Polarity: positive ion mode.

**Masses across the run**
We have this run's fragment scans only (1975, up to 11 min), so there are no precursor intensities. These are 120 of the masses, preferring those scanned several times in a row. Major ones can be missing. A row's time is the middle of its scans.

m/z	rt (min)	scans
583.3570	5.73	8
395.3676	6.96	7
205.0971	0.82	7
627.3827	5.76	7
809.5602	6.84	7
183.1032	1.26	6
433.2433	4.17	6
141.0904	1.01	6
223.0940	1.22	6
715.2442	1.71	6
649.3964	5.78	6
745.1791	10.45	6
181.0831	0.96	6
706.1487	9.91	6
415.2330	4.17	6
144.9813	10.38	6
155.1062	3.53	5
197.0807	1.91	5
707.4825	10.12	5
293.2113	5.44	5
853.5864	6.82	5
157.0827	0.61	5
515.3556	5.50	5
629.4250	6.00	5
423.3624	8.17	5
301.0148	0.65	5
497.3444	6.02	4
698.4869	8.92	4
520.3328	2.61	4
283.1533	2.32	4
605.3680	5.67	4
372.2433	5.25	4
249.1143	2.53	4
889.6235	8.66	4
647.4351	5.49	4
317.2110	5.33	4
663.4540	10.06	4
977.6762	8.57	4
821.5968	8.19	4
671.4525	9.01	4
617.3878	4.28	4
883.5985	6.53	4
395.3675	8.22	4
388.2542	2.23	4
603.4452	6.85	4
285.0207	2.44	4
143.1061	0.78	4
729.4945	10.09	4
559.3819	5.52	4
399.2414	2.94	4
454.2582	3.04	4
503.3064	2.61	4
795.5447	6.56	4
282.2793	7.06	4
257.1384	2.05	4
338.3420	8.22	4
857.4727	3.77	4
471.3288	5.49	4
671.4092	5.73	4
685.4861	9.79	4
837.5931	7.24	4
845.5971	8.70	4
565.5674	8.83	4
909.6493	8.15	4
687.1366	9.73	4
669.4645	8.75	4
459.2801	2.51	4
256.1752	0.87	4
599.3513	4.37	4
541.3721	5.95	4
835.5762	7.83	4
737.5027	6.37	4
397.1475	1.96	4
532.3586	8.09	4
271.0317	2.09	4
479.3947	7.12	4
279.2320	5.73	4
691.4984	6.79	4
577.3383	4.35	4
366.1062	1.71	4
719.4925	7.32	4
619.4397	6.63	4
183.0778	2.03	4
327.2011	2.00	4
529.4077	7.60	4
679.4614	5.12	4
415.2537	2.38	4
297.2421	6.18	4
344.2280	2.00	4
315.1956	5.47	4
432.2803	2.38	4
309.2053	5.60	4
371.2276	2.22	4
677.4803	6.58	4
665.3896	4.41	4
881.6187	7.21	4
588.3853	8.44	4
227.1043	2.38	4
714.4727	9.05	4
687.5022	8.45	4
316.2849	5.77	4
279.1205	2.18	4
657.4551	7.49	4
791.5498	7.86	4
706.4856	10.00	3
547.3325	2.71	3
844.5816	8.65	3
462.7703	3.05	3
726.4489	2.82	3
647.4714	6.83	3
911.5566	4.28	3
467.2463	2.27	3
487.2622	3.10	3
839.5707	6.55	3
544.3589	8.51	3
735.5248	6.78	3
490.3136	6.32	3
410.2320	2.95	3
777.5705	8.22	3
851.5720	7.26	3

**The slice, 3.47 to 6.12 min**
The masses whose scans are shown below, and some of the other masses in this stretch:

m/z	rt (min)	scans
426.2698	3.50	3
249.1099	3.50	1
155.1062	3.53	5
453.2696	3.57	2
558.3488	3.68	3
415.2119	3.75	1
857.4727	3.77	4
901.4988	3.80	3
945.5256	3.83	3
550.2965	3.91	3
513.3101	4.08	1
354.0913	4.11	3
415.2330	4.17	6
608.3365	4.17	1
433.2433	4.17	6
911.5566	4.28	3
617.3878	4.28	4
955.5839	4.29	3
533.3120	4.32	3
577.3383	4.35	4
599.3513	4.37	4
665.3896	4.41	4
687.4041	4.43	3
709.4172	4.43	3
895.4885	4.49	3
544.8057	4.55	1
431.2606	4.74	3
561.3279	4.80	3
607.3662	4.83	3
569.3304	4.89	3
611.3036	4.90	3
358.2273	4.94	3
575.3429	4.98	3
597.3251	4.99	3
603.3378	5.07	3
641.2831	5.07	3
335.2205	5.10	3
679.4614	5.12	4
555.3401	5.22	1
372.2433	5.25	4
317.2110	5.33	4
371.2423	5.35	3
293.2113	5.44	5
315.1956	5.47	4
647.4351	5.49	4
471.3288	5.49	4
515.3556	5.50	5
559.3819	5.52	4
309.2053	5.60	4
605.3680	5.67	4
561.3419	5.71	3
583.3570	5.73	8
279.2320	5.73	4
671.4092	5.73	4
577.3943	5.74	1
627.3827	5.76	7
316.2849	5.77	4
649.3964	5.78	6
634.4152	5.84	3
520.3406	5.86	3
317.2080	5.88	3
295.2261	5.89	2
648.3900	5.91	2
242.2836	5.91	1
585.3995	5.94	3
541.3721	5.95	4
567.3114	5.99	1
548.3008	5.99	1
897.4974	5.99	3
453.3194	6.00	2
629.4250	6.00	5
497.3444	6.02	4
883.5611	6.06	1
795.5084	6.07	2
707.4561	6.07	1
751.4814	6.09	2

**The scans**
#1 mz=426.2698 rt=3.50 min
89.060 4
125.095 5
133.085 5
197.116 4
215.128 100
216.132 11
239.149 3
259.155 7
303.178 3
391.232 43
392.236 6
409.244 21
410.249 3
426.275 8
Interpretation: C19H40NO9+; most likely C19H36O9 as [M+NH4]+. No structure assigned.
Structure candidates for C19H36O9 [M+NH4]+, most likely first:
- O=C(O)CCCCCCCC(=O)OCCOCCOCCOCCOCCO (in silico): 0.19
- other: 0.81
Fragment ions:
- 89.060 C4H9O2+
- 125.095 C8H13O+
- 133.085 C6H13O3+
- 215.128 C11H19O4+
- 391.232 C19H35O8+

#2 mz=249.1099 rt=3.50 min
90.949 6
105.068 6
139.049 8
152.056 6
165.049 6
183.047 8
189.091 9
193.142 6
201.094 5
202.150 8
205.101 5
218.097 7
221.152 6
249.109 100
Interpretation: Tentative composition C12H18NaO4+. This scan alone may not settle the call.

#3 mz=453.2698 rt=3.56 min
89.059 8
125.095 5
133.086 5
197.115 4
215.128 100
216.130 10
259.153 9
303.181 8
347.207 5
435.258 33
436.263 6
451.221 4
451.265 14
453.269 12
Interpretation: C21H41O10+; most likely C21H40O10 as [M+H]+. No structure assigned.
Structure candidates for C21H40O10 [M+H]+, most likely first:
- O=C(O)CCCCCCCC(=O)OCCOCCOCCOCCOCCOCCO (in silico): 0.20
- other: 0.80
Fragment ions:
- 89.059 C4H9O2+
- 125.095 C8H13O+
- 133.086 C6H13O3+
- 215.128 C11H19O4+
- 259.153 C13H23O5+
- 435.258 C21H39O9+

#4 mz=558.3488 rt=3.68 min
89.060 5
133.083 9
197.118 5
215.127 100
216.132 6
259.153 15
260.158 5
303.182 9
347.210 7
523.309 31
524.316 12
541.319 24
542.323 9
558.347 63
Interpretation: C25H52NO12+; most likely C25H48O12 as [M+NH4]+. No structure assigned.
Structure candidates for C25H48O12 [M+NH4]+, most likely first:
- O=C(O)CCCCCCCC(=O)OCCOCCOCCOCCOCCOCCOCCOCCO (in silico): 0.15
- O=C(CCCCCCCC(=O)OCCOCCOCCOCCO)OCCOCCOCCOCCO (in silico): 0.06
- other: 0.79
Fragment ions:
- 89.060 C4H9O2+
- 215.127 C11H19O4+
- 259.153 C13H23O5+
- 523.309 C25H47O11+
- 541.319 C25H49O12+
- 558.347 precursor

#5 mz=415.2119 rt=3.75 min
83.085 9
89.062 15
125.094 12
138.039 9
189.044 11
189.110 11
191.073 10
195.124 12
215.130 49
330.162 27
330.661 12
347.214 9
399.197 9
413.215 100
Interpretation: Low-mass fragments fit 83.085 C6H11+.

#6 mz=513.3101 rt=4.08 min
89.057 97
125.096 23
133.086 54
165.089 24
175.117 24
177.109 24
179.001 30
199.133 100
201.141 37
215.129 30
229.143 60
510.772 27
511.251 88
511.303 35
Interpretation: Low-mass fragments fit 125.096 C8H13O+.

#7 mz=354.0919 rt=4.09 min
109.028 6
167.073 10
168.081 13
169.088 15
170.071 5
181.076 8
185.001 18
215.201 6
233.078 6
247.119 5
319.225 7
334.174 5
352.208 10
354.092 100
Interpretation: Formula C15H16FN3O4S ([M+H]+), rings plus double bonds: 9. No structure assigned.
Fragment ions:
- 170.071 C10H8N3+
- 185.001 C6H5N2O3S+
- 233.078 C14H14FS+
- 247.119 C14H17NO3+•
- 354.092 precursor

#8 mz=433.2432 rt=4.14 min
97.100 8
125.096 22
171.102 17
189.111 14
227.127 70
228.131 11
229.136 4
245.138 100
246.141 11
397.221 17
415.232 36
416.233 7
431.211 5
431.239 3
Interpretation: Tentative composition C21H37O9+.
Fragment ions:
- 97.100 C7H13+
- 125.096 C8H13O+
- 171.102 C9H15O3+
- 189.111 C9H17O4+
- 227.127 C12H19O4+
- 245.138 C12H21O5+
- 397.221 C21H33O7+
- 415.232 C21H35O8+

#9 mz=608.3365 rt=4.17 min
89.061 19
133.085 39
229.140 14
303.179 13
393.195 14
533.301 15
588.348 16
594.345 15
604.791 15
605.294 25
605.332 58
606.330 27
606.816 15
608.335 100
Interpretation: Neutral losses: C2H5NO2 to 533.301.

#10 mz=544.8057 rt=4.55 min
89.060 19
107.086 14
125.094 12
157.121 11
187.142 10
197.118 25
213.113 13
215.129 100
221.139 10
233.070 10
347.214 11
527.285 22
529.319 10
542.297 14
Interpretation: Low-mass fragments fit 107.086 C8H11+, 89.060 C4H9O2+.

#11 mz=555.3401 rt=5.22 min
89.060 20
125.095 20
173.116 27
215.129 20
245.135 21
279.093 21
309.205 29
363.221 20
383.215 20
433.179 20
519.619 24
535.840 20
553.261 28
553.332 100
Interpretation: Not annotated.

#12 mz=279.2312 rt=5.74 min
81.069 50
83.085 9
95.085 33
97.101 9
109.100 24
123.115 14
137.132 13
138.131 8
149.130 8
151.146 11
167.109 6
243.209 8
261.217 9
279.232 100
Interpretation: Likely the lipid FA 18:3 (C18H30O2, [M+H]+).
Fragment ions:
- 81.069 C6H9+
- 83.085 C6H11+
- 95.085 C7H11+
- 97.101 C7H13+
- 109.100 C8H13+
- 123.115 C9H15+
- 137.132 C10H17+
- 243.209 C18H27+
- 279.232 precursor

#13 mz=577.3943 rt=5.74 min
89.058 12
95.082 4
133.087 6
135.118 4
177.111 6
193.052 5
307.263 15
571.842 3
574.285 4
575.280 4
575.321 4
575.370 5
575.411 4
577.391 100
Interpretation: Tentative composition C30H57O10+.

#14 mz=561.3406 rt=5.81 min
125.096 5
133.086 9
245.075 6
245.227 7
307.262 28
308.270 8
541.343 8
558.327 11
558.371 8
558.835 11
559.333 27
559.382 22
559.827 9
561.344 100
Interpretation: Low-mass fragments fit 125.096 C8H13O+.

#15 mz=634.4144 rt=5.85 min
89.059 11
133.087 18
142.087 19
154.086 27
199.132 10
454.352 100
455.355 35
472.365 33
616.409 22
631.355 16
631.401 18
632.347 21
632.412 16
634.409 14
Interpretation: Low-mass fragments fit 154.086 C8H12NO2+, 89.059 C4H9O2+.

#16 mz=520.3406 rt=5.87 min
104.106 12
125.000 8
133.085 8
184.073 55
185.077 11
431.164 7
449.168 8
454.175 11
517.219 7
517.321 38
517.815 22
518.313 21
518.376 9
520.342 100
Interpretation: Lipid: LPC 18:2 (C26H50NO7P, [M+H]+).
Fragment ions:
- 104.106 C5H14NO+
- 125.000 C2H6O4P+
- 184.073 C5H15NO4P+
- 520.342 precursor

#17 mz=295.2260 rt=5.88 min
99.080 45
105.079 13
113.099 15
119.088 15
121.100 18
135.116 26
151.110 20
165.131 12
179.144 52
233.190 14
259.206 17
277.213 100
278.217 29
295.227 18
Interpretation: Ion formula C18H31O3+; adduct and structure open.

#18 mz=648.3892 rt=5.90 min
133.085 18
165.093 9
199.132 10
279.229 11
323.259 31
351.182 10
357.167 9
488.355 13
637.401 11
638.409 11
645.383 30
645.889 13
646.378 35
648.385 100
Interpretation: Low-mass fragments fit 133.085 C6H13O3+.

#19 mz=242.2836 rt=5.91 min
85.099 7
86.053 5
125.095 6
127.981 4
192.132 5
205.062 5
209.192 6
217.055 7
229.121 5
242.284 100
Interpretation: Tentative composition C16H36N+.

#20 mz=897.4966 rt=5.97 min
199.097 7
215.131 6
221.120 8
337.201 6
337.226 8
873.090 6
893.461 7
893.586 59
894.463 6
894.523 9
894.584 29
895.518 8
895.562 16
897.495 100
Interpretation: Tentative composition C48H74NaO14+. This scan alone may not settle the call.

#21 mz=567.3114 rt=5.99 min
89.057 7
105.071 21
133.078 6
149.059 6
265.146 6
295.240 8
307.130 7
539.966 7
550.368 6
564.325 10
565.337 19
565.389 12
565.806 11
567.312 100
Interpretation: Tentative composition C28H48NaO10+. This ion alone may not settle the call.

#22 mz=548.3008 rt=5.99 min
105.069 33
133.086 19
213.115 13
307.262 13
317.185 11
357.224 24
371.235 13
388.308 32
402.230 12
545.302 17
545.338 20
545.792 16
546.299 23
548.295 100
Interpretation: Low-mass fragments fit 133.086 C6H13O3+, 105.069 C8H9+.

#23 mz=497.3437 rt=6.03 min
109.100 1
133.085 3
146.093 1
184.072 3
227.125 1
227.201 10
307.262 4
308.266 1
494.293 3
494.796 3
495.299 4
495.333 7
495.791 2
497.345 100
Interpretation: Low-mass fragments fit 109.100 C8H13+.

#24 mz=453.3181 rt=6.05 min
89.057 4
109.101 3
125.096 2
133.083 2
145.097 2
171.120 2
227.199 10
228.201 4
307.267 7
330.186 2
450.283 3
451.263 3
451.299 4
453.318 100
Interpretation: Tentatively Sorbitan stearate, CCCCCCCCCCCCCCCCCC(=O)OCC(O)C1OCC(O)C1O or a related isomer (C24H46O6, [M+Na]+).

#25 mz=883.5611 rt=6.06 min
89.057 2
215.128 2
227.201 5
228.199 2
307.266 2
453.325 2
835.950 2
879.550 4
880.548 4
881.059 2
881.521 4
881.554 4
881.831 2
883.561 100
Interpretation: Tentative composition C42H84NaO17+. This ion alone may not settle the call.

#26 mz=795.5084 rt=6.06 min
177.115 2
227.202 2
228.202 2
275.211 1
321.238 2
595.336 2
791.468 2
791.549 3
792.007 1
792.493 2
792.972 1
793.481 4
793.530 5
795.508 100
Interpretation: Tentative composition C38H76NaO15+. This ion alone may not settle the call.

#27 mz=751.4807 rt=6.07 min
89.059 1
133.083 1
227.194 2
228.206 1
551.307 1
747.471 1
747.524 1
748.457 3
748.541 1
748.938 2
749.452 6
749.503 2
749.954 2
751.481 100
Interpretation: Tentative composition C36H72NaO14+. This scan alone may not settle the call.

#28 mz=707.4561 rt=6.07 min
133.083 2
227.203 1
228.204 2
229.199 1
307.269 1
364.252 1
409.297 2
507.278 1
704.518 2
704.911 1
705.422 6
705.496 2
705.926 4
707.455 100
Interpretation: Tentative composition C34H68NaO13+. This scan alone may not settle the call.

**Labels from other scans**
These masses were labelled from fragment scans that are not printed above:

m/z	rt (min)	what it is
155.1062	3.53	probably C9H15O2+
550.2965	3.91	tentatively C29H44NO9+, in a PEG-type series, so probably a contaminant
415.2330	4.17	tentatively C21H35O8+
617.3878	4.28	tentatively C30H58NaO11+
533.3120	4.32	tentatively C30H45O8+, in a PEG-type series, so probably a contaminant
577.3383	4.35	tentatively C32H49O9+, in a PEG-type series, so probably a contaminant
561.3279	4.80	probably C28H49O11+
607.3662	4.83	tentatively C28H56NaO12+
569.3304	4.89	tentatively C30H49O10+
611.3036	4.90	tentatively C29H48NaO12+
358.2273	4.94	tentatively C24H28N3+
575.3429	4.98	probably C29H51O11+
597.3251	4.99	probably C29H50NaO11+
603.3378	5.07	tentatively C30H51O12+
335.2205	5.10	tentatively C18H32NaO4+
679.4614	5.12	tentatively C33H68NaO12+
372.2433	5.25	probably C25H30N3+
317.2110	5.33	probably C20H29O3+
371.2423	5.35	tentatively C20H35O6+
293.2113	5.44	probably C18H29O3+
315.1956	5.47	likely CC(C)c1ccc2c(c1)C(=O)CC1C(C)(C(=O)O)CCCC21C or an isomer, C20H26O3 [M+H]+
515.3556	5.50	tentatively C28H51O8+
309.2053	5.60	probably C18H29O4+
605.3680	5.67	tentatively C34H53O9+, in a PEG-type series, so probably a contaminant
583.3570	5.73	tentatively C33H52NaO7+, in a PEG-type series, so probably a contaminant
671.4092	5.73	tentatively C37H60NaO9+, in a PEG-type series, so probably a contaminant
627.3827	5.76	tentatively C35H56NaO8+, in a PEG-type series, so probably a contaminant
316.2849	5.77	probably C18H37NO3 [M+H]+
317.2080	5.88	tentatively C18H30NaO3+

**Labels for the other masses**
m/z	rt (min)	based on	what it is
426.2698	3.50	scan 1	probably C19H36O9 [M+NH4]+, in a PEG-type series, so probably a contaminant
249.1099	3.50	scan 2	tentatively C12H18NaO4+
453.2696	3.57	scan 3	probably C21H40O10 [M+H]+, in a PEG-type series, so probably a contaminant
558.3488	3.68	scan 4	probably C25H48O12 [M+NH4]+, in a PEG-type series, so probably a contaminant
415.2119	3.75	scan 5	not assigned
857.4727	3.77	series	probably an ethoxylated polymer, one of a series with steps of C2H4O
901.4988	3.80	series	probably an ethoxylated polymer, one of a series with steps of C2H4O
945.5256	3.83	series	probably an ethoxylated polymer, one of a series with steps of C2H4O
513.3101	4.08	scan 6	not assigned
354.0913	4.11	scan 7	probably C15H16FN3O4S [M+H]+
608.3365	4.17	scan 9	not assigned
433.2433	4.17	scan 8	tentatively C21H37O9+
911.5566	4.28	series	probably an ethoxylated polymer, one of a series with steps of C2H4O
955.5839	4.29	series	probably an ethoxylated polymer, one of a series with steps of C2H4O
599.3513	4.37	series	probably an ethoxylated polymer, one of a series with steps of C2H4O
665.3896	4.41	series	probably an ethoxylated polymer, one of a series with steps of C2H4O
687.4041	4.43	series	probably an ethoxylated polymer, one of a series with steps of C2H4O
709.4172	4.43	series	probably an ethoxylated polymer, one of a series with steps of C2H4O
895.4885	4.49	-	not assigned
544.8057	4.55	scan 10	not assigned
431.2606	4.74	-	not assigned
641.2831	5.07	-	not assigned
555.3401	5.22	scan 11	not assigned
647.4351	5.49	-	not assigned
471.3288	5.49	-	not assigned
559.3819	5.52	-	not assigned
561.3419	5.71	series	probably an ethoxylated polymer, one of a series with steps of C2H4O
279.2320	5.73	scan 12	likely FA 18:3, C18H30O2 [M+H]+
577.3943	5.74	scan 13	tentatively C30H57O10+, in a PEG-type series, so probably a contaminant
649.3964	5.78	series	probably an ethoxylated polymer, one of a series with steps of C2H4O
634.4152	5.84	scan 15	not assigned
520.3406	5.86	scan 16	LPC 18:2, C26H50NO7P [M+H]+
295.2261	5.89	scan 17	probably C18H31O3+
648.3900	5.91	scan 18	not assigned
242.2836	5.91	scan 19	tentatively C16H36N+
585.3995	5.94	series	probably an ethoxylated polymer, one of a series with steps of C2H4O
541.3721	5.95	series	probably an ethoxylated polymer, one of a series with steps of C2H4O
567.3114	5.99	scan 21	tentatively C28H48NaO10+
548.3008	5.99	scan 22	not assigned
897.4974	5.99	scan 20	tentatively C48H74NaO14+
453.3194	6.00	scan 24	tentatively Sorbitan stearate or an isomer, C24H46O6 [M+Na]+, usually a lab contaminant
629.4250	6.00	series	probably an ethoxylated polymer, one of a series with steps of C2H4O
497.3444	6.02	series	probably an ethoxylated polymer, one of a series with steps of C2H4O
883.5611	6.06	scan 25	tentatively C42H84NaO17+, in a PEG-type series, so probably a contaminant
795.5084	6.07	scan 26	tentatively C38H76NaO15+, in a PEG-type series, so probably a contaminant
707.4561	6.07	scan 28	tentatively C34H68NaO13+, in a PEG-type series, so probably a contaminant
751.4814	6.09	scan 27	tentatively C36H72NaO14+, in a PEG-type series, so probably a contaminant